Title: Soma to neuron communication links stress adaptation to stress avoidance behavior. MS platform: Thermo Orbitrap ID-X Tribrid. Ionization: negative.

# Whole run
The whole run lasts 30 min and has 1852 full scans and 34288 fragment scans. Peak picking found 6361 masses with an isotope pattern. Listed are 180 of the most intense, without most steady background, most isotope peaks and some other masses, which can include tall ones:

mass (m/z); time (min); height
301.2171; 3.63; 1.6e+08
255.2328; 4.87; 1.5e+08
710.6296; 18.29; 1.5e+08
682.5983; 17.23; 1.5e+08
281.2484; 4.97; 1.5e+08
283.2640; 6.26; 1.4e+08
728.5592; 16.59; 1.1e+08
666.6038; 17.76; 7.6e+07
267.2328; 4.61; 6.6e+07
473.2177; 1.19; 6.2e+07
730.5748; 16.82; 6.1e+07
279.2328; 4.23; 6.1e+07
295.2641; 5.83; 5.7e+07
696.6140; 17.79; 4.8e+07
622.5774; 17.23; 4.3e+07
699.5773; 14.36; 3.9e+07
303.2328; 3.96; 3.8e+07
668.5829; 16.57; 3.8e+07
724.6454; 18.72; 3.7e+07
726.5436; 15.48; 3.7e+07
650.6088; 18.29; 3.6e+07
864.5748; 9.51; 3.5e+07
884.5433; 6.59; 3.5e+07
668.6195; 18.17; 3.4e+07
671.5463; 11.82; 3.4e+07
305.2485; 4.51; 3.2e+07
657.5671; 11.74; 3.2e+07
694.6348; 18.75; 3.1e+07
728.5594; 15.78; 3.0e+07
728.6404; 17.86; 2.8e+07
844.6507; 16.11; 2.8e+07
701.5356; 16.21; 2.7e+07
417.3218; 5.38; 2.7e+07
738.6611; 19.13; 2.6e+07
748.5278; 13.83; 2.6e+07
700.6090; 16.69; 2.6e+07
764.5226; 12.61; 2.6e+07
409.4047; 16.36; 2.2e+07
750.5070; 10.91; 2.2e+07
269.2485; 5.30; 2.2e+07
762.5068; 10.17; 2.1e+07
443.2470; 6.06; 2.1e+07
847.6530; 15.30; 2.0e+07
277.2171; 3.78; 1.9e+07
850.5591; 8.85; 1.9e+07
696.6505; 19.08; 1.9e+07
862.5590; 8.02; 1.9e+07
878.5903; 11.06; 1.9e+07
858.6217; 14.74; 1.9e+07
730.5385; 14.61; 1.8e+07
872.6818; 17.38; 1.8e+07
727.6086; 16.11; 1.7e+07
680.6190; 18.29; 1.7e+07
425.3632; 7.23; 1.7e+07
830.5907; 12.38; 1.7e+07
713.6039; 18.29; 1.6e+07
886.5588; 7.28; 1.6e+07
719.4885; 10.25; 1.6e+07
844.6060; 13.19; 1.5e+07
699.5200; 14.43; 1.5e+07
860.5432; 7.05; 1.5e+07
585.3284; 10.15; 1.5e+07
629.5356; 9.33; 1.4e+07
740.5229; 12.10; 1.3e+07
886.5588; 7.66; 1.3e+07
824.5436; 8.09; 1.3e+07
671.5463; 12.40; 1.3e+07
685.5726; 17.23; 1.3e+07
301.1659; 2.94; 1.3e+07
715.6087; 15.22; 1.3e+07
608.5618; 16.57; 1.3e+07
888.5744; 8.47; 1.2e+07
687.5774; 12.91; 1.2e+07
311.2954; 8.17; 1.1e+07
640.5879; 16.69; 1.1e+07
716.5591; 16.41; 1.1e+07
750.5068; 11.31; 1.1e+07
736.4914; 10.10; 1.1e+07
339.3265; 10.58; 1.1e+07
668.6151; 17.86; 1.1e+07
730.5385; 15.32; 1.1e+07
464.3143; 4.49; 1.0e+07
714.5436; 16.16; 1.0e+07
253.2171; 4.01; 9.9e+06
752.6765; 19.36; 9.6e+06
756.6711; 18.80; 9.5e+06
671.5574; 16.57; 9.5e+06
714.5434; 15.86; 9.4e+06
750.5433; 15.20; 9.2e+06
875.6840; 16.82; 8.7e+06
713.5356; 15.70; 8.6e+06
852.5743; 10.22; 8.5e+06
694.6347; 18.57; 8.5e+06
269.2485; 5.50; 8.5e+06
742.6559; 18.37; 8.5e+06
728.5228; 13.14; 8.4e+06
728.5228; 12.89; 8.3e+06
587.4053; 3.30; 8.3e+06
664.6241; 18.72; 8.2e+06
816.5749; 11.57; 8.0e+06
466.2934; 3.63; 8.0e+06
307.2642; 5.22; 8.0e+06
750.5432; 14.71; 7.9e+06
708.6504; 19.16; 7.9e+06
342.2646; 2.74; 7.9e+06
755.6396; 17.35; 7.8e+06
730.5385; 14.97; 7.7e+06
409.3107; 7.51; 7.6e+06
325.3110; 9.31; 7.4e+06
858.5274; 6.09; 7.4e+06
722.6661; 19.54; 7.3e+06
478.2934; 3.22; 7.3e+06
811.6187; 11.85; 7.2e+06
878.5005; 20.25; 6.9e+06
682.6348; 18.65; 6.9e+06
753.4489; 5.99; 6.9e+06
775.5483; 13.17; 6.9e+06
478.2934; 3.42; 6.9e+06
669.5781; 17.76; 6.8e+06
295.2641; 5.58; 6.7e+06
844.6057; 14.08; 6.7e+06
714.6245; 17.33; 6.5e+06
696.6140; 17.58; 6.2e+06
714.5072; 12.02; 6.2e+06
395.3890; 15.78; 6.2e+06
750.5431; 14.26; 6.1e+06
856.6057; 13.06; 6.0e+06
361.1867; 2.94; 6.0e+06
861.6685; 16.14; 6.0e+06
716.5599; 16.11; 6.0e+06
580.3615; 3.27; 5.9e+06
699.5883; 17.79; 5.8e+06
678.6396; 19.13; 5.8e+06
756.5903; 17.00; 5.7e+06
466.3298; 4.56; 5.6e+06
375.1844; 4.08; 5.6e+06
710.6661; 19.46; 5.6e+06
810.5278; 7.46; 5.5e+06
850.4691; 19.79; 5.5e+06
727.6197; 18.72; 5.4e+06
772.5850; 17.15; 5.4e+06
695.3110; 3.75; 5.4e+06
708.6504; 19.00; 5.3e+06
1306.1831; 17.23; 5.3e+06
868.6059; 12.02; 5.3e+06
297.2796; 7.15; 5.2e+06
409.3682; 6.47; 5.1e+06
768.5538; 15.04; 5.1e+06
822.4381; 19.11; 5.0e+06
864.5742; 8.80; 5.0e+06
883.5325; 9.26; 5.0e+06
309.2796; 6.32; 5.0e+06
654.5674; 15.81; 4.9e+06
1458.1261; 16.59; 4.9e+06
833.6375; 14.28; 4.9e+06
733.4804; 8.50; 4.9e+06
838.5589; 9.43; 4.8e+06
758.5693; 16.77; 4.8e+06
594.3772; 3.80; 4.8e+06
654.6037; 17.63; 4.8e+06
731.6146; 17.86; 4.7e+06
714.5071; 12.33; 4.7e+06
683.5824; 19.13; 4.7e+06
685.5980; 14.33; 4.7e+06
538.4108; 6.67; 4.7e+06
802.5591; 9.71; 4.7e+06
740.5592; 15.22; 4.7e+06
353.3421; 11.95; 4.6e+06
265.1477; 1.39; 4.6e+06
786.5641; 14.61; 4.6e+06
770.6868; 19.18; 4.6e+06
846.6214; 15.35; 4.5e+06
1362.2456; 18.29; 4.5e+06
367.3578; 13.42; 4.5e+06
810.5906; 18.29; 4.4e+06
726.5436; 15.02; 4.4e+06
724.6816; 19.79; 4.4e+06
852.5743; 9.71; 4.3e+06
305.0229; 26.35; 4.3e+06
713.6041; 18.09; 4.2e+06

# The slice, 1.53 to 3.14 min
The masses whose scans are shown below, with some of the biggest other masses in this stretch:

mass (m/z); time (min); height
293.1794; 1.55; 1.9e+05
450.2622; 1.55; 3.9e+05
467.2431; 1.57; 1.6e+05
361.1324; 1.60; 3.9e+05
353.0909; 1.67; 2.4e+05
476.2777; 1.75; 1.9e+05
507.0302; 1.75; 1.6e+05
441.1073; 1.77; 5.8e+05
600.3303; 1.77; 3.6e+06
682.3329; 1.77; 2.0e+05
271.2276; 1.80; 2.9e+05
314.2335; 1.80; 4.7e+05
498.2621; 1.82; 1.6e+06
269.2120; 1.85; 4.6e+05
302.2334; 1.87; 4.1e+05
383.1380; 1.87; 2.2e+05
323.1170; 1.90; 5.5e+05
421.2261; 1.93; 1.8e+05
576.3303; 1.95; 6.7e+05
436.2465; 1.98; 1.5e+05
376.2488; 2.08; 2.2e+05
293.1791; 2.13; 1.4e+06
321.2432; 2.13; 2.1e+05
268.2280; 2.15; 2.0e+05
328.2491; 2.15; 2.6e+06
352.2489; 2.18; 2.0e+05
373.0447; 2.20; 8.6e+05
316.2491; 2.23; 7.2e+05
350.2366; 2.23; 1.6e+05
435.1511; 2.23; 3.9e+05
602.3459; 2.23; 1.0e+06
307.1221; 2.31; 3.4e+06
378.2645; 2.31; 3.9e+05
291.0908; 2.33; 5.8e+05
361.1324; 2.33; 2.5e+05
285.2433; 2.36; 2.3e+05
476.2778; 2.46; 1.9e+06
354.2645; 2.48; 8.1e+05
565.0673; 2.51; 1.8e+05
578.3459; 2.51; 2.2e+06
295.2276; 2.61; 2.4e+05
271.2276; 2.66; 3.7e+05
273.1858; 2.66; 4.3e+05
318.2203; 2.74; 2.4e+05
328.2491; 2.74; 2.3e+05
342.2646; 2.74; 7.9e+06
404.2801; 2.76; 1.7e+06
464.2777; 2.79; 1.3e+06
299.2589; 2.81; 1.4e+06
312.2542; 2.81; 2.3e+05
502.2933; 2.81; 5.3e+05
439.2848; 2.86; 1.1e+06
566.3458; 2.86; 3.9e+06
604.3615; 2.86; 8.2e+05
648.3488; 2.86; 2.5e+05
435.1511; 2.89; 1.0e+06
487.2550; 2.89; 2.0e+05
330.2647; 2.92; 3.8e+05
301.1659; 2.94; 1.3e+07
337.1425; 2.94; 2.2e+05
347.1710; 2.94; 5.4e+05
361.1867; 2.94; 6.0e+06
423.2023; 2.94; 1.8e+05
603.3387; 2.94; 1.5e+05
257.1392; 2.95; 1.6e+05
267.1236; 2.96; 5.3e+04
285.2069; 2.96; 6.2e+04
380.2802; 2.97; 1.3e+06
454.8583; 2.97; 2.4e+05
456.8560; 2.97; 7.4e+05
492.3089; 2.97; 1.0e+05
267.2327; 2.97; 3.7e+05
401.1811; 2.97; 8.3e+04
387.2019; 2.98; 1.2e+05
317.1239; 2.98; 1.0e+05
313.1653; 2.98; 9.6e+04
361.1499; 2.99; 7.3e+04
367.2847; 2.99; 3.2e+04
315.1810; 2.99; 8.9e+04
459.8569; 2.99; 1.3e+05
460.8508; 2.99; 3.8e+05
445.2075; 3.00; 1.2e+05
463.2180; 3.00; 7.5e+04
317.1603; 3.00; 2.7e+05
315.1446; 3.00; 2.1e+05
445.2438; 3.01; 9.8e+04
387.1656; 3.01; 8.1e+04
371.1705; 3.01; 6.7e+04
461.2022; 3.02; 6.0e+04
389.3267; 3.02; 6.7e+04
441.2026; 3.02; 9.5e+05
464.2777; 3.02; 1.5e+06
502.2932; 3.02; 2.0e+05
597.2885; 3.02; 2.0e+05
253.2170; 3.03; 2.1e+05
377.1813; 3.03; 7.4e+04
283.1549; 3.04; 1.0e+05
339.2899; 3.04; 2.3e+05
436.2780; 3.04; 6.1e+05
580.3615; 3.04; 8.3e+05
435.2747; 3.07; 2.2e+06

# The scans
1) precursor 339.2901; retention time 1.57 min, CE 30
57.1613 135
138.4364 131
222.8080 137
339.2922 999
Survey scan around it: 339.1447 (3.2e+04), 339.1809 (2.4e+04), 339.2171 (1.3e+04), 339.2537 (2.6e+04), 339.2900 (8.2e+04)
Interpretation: Best ion formula, uncertain: C21H39O3-. A better scan would help confirm this. The spectrum may be mixed.

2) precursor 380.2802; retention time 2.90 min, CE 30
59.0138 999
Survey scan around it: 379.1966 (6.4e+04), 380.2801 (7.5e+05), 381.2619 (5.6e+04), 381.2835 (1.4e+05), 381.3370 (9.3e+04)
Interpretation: Ion formula C22H38NO4-; adduct and structure open. A better scan would help confirm this. (p = 0.96).
Peak formulas, by exact mass:
  59.0138 C2H3O2-

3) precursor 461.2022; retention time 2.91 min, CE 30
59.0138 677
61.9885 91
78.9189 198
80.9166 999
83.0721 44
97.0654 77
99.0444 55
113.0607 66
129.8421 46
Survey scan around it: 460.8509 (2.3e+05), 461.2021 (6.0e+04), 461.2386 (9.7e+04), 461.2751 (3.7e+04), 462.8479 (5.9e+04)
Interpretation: Best ion formula, uncertain: C21H33O11-. A better scan would help confirm this. Much of the strong signal is not assigned to this ion. The spectrum may be mixed.

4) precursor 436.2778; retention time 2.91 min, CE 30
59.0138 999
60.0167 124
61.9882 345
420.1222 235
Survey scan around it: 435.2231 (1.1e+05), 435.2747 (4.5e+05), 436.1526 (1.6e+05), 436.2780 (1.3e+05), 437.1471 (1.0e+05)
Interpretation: Best ion formula, uncertain: C25H39O6-. What was isolated is the M+1 isotope of that ion. (p = 0.88) The spectrum may be mixed.

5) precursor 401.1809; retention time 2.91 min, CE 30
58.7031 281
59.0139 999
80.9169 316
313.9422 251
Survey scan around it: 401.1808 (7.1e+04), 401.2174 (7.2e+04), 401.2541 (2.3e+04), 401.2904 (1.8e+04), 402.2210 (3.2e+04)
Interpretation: Best ion formula, uncertain: C19H29O9-. (p = 0.72) The spectrum may be mixed.
Peak formulas, by exact mass:
  59.0139 C2H3O2-

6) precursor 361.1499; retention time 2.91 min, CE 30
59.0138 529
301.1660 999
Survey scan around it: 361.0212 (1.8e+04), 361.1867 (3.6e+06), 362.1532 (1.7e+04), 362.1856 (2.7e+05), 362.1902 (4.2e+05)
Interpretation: Best ion formula, uncertain: C16H25O9-. This ion alone may not settle the call. (p = 0.77) The spectrum may be mixed.
Peak formulas, by exact mass:
  59.0138 C2H3O2-

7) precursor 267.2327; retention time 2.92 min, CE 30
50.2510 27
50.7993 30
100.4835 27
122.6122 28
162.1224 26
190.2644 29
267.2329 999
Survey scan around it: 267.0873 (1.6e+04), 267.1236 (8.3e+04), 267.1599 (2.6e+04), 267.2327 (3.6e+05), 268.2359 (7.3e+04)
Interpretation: Best ion formula, uncertain: C17H31O2-. A better scan would help confirm this.

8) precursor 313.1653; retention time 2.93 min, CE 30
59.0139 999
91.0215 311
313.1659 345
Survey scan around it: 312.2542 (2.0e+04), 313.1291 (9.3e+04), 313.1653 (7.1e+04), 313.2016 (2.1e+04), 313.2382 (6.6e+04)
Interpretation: Ion formula C16H25O6-; adduct and structure open. A better scan would help confirm this. (p = 0.92) The spectrum may be mixed.
Peak formulas, by exact mass:
  59.0139 C2H3O2-
  313.1659 C16H25O6- precursor

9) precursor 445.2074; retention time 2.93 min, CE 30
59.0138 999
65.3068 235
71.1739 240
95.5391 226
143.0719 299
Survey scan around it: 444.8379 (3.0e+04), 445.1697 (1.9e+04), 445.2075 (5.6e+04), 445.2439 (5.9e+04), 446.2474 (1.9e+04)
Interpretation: Best ion formula, uncertain: C21H33O10-. A better scan would help confirm this. (p = 0.72) The spectrum may be mixed.
Peak formulas, by exact mass:
  59.0138 C2H3O2-
  143.0719 C7H11O3-

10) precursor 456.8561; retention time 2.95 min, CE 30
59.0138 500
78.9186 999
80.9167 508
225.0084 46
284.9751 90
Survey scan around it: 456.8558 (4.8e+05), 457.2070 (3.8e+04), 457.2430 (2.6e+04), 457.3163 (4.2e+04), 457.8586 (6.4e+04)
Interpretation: Reads as inorganic or metal-containing ion. (p = 0.80)

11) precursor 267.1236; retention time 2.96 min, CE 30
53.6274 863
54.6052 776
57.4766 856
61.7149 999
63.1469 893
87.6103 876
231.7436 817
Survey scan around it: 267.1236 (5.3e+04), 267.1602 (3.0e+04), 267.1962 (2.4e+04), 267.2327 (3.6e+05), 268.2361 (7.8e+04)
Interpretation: Best ion formula, uncertain: C14H19O5-. This ion alone may not settle the call. The spectrum may be mixed.

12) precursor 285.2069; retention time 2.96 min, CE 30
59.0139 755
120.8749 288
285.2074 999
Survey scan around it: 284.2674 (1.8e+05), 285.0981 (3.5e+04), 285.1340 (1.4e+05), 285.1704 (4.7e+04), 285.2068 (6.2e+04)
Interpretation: Ion formula C16H29O4-; adduct and structure open. A better scan would help confirm this. (p = 0.97) The spectrum may be mixed.
Peak formulas, by exact mass:
  59.0139 C2H3O2-
  285.2074 C16H29O4- precursor

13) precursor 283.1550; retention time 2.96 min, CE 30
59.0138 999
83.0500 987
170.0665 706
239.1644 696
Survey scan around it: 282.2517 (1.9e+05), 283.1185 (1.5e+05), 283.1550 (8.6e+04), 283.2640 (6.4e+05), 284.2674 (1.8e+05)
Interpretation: Ion formula C15H23O5-; adduct and structure open. (p = 0.96).
Peak formulas, by exact mass:
  59.0138 C2H3O2-
  83.0500 C5H7O-
  239.1644 C14H23O3- (CO2 lost)

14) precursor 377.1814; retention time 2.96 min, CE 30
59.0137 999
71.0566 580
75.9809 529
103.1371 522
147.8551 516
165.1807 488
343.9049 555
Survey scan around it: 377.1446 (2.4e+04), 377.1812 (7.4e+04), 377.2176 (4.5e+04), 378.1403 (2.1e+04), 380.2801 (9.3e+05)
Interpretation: Best ion formula, uncertain: C17H29O9-. A better scan would help confirm this. Much of the strong signal is not assigned to this ion.

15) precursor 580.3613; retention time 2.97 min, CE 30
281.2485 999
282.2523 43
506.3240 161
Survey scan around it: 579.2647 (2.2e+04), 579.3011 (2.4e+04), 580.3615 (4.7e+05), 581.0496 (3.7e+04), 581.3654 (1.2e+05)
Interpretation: Probably LPC 18:1, C26H52NO7P, as [M+CH3COO]-. (p = 0.87).
Peak formulas, by exact mass:
  281.2485 C18H33O2-
  506.3240 C25H49NO7P- (C3H6O2 lost)

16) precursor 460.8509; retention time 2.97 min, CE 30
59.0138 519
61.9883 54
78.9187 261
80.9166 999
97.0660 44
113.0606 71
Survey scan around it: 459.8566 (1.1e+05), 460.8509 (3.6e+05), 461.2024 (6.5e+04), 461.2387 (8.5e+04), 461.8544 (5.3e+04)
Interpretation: No formula scored well. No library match.

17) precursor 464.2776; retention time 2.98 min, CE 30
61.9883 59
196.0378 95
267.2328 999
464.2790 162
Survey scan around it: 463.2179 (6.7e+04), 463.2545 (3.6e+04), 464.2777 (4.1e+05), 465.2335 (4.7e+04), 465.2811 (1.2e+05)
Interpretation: [M-H]- of LPE 17:1, C22H44NO7P (rule-based lipid annotation).
Peak formulas, by exact mass:
  196.0378 C5H11NO5P-
  267.2328 C17H31O2-
  464.2790 C22H43NO7P- precursor

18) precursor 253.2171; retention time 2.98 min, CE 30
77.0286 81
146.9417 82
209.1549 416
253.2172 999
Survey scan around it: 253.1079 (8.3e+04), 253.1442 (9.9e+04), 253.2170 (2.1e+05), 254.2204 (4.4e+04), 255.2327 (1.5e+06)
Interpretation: Likely formula C16H30O2 ([M-H]-, ion C16H29O2-). (p = 0.79) The spectrum may be mixed.
Peak formulas, by exact mass:
  209.1549 C13H21O2- (C3H8 lost)
  253.2172 C16H29O2- precursor

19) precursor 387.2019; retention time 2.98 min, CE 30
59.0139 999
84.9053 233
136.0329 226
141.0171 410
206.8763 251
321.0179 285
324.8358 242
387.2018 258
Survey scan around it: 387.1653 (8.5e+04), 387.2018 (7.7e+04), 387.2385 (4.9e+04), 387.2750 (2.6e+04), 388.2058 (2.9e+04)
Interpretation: Ion formula C19H31O8-; adduct and structure open. A better scan would help confirm this. The spectrum may be mixed.

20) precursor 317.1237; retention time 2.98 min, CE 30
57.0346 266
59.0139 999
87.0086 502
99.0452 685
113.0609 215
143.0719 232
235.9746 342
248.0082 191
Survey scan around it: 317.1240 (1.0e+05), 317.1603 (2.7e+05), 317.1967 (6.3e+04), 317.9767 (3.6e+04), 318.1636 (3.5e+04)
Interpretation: Ion formula C14H21O8-; adduct and structure open. A better scan would help confirm this. (p = 0.97) The spectrum may be mixed.
Peak formulas, by exact mass:
  57.0346 C3H5O-
  59.0139 C2H3O2-
  87.0086 C3H3O3-
  99.0452 C5H7O2-
  113.0609 C6H9O2-
  143.0719 C7H11O3-

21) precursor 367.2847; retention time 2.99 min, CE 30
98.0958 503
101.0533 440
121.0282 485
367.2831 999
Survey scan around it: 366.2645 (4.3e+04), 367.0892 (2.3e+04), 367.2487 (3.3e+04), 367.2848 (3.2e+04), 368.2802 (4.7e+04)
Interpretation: Best ion formula, uncertain: C22H39O4-. A better scan would help confirm this. The spectrum may be mixed.

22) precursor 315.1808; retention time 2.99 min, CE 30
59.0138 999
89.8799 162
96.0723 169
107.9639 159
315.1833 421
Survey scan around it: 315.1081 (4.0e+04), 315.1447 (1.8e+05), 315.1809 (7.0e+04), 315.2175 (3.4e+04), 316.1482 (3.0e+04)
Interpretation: Best ion formula, uncertain: C16H27O6-. (p = 0.90) The spectrum may be mixed.
Peak formulas, by exact mass:
  59.0138 C2H3O2-
  315.1833 C16H27O6- precursor

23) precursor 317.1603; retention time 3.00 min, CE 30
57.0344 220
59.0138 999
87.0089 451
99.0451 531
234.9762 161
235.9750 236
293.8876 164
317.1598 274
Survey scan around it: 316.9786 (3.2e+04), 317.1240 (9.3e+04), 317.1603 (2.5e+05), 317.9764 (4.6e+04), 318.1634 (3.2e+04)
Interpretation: Best ion formula, uncertain: C15H25O7-. (p = 0.84).
Peak formulas, by exact mass:
  57.0344 C3H5O-
  59.0138 C2H3O2-
  87.0089 C3H3O3-
  99.0451 C5H7O2-
  317.1598 C15H25O7- precursor

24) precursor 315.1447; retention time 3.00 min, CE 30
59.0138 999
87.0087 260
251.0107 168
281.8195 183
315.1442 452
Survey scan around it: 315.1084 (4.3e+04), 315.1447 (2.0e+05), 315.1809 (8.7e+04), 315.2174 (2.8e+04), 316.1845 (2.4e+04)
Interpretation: Ion formula C15H23O7-; adduct and structure open. A better scan would help confirm this. (p = 0.91).
Peak formulas, by exact mass:
  59.0138 C2H3O2-
  87.0087 C3H3O3-
  315.1442 C15H23O7- precursor

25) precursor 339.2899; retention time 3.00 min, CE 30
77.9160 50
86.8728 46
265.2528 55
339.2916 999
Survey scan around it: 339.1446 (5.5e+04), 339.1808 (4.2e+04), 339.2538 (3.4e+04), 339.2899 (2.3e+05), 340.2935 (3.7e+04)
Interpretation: Ion formula C21H39O3-; adduct and structure open.

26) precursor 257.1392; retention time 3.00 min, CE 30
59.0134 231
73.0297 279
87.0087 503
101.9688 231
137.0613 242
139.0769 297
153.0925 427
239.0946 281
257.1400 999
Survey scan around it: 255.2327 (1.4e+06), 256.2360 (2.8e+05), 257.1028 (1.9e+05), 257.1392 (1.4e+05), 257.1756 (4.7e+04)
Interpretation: Ion formula C13H21O5-; adduct and structure open. (p = 0.90).
Peak formulas, by exact mass:
  59.0134 C2H3O2-
  73.0297 C3H5O2-
  87.0087 C3H3O3-
  137.0613 C8H9O2-
  139.0769 C8H11O2-
  153.0925 C9H13O2-
  257.1400 C13H21O5- precursor

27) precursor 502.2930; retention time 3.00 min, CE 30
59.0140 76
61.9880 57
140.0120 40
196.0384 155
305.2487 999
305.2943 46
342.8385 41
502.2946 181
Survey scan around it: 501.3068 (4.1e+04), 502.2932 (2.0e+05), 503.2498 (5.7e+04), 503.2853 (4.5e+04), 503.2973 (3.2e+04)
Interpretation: Level 3: LPE 20:3 | C25H46NO7P | [M-H]-. The chain is known only by its carbons and double bonds.
Peak formulas, by exact mass:
  59.0140 C2H3O2-
  140.0120 C2H7NO4P-
  196.0384 C5H11NO5P-
  305.2487 C20H33O2-
  502.2946 C25H45NO7P- precursor

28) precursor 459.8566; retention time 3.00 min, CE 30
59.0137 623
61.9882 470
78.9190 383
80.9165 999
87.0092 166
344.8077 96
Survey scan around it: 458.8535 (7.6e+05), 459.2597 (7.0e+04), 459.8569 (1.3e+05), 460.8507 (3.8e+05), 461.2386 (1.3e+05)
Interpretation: Likely salt cluster ion: C2H7N3O14P2NaK2-. (p = 0.76) The spectrum may be mixed.

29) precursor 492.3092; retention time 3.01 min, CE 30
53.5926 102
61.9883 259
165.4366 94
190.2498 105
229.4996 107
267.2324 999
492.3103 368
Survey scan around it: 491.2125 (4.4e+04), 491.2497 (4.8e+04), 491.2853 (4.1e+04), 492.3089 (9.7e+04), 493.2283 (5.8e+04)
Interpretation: Best ion formula, uncertain: C24H47NO7P-. A better scan would help confirm this. (p = 0.72).
Peak formulas, by exact mass:
  267.2324 C17H31O2-
  492.3103 C24H47NO7P- precursor

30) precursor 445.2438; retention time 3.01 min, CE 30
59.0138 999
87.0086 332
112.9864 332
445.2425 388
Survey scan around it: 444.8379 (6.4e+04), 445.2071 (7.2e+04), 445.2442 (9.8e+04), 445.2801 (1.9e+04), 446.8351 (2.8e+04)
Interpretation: Ion formula C22H37O9-; adduct and structure open. A better scan would help confirm this. (p = 0.90) The spectrum may be mixed.
Peak formulas, by exact mass:
  59.0138 C2H3O2-
  87.0086 C3H3O3-
  445.2425 C22H37O9- precursor

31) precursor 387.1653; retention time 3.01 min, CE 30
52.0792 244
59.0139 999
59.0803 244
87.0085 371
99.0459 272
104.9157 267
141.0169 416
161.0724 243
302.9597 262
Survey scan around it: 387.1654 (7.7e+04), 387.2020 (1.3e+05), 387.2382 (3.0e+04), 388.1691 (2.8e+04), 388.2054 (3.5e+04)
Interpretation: Best ion formula, uncertain: C18H27O9-. The spectrum may be mixed.

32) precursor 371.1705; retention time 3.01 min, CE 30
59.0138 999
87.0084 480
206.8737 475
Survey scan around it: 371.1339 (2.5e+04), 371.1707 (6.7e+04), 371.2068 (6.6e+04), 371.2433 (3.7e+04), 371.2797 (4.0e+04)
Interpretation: Ion formula C18H27O8-; adduct and structure open. (p = 0.95).
Peak formulas, by exact mass:
  59.0138 C2H3O2-
  87.0084 C3H3O3-

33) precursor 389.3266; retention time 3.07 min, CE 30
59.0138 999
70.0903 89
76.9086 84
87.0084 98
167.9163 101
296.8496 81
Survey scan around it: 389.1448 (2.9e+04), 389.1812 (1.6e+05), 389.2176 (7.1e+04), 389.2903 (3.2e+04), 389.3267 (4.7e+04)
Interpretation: Best ion formula, uncertain: C22H45O5-. A better scan would help confirm this. (p = 0.86) The spectrum may be mixed.
Peak formulas, by exact mass:
  59.0138 C2H3O2-
  87.0084 C3H3O3-

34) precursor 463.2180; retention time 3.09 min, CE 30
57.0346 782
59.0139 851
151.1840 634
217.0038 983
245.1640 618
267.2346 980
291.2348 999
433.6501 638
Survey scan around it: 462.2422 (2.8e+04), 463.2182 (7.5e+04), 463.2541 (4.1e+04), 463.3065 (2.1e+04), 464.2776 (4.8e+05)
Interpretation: Best ion formula, uncertain: C21H35O11-. This ion alone may not settle the call. The spectrum may be mixed.

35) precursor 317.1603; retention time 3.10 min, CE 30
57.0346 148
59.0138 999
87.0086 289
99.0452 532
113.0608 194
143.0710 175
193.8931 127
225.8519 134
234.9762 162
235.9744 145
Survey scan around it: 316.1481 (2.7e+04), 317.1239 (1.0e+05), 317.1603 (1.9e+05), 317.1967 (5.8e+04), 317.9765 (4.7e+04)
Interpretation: Ion formula C15H25O7-; adduct and structure open. (p = 0.92).
Peak formulas, by exact mass:
  57.0346 C3H5O-
  59.0138 C2H3O2-
  87.0086 C3H3O3-
  99.0452 C5H7O2-
  113.0608 C6H9O2-
  143.0710 C7H11O3-

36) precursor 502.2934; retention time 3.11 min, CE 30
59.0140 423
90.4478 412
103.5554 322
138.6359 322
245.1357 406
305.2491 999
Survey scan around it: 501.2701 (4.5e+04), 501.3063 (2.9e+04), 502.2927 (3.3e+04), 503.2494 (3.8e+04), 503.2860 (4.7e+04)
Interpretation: Probably LPE 20:3, C25H46NO7P, as [M-H]-.

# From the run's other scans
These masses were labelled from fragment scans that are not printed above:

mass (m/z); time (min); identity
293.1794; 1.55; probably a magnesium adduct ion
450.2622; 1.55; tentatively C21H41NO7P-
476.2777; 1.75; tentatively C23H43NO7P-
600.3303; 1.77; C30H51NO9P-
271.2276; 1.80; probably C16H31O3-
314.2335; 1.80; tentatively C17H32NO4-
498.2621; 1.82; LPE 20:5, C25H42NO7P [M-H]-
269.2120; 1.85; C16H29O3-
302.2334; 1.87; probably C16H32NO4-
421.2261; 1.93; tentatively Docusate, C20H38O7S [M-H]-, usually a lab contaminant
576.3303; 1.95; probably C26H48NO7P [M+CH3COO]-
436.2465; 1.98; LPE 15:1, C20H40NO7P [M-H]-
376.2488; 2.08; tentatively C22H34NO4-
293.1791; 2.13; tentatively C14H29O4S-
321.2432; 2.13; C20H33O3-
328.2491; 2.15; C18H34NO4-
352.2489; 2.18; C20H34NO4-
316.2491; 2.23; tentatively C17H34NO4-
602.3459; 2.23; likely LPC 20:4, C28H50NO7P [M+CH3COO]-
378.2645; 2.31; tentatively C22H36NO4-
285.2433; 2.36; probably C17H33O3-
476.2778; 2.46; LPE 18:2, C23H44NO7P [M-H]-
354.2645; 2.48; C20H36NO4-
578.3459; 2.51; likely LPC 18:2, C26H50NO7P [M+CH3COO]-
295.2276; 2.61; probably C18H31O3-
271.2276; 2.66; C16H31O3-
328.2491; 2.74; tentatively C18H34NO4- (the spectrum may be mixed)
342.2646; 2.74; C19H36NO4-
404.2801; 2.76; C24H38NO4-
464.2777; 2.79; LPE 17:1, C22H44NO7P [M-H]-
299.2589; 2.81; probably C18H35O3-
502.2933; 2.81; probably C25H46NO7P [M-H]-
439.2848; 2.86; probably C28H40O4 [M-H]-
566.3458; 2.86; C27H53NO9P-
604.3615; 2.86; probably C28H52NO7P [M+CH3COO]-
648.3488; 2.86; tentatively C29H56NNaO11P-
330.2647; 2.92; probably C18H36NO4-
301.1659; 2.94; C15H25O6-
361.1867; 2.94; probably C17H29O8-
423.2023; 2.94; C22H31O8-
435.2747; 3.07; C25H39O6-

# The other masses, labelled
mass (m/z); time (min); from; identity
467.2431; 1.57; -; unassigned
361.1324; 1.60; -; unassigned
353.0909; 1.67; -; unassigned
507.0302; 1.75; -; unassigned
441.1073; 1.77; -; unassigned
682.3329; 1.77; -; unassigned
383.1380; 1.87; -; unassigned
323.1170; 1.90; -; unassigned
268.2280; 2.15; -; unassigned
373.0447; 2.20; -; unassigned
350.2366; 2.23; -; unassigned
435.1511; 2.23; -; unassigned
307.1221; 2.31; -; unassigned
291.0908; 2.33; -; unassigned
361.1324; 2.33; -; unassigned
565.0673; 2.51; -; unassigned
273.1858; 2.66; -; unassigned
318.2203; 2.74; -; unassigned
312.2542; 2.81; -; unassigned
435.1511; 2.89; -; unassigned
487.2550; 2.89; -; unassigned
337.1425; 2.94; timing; probably [M+Cl]- of the molecule that gives 301.1659 (C15H26O6)
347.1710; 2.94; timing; probably [M+HCOO]- of the molecule that gives 301.1659 (C15H26O6)
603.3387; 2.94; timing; probably [2M-H]- of the molecule that gives 301.1659 (C15H26O6)
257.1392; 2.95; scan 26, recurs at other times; C13H21O5- (perhaps background, or a peak's tail)
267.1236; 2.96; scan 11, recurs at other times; tentatively C14H19O5- (the spectrum may be mixed) (perhaps background, or a peak's tail)
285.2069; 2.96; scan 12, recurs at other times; probably C16H29O4- (the spectrum may be mixed) (perhaps background, or a peak's tail)
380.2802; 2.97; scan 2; probably C22H38NO4-
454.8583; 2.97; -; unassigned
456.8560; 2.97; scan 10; probably an inorganic or metal-containing ion
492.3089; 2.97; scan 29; tentatively C24H47NO7P-
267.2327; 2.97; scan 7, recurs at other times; tentatively C17H31O2- (perhaps background, or a peak's tail)
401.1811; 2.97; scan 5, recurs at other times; tentatively C19H29O9- (the spectrum may be mixed) (perhaps background, or a peak's tail)
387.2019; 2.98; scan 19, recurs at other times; probably C19H31O8- (the spectrum may be mixed) (perhaps background, or a peak's tail)
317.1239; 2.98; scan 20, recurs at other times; probably C14H21O8- (the spectrum may be mixed) (perhaps background, or a peak's tail)
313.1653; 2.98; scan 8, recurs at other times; probably C16H25O6- (the spectrum may be mixed) (perhaps background, or a peak's tail)
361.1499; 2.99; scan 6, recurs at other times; tentatively C16H25O9- (the spectrum may be mixed) (perhaps background, or a peak's tail)
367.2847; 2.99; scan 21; tentatively C22H39O4- (the spectrum may be mixed)
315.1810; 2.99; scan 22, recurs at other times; tentatively C16H27O6- (the spectrum may be mixed) (perhaps background, or a peak's tail)
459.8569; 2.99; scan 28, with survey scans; probably an isotope peak of 456.8560
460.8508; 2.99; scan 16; unassigned
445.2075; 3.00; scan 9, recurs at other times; tentatively C21H33O10- (the spectrum may be mixed) (perhaps background, or a peak's tail)
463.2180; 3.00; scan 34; tentatively C21H35O11- (the spectrum may be mixed)
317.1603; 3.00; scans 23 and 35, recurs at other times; tentatively C15H25O7- (perhaps background, or a peak's tail)
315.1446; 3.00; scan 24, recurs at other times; probably C15H23O7- (perhaps background, or a peak's tail)
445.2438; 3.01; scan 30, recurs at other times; probably C22H37O9- (the spectrum may be mixed) (perhaps background, or a peak's tail)
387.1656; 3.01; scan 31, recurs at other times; tentatively C18H27O9- (the spectrum may be mixed) (perhaps background, or a peak's tail)
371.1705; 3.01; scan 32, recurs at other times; C18H27O8- (perhaps background, or a peak's tail)
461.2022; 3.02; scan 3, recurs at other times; tentatively C21H33O11- (the spectrum may be mixed) (perhaps background, or a peak's tail)
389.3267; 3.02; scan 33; tentatively C22H45O5- (the spectrum may be mixed)
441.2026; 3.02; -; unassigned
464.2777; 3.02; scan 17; LPE 17:1, C22H44NO7P [M-H]-
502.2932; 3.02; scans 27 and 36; LPE 20:3, C25H46NO7P [M-H]-
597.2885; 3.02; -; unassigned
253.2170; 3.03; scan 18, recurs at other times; probably C16H30O2 [M-H]- (the spectrum may be mixed) (perhaps background, or a peak's tail)
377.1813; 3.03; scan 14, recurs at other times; tentatively C17H29O9- (the spectrum may be mixed) (perhaps background, or a peak's tail)
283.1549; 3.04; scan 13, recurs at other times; C15H23O5- (perhaps background, or a peak's tail)
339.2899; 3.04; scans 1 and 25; tentatively C21H39O3- (the spectrum may be mixed)
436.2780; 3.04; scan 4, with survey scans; probably an isotope peak of 435.2747
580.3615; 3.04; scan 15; likely LPC 18:1, C26H52NO7P [M+CH3COO]-

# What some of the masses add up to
- At 2.94 min, 4 masses probably come from one molecule, C15H26O6: 301.1659 [M-H]-, 347.1710 [M+HCOO]-, 337.1425 [M+Cl]- and 603.3387 [2M-H]-.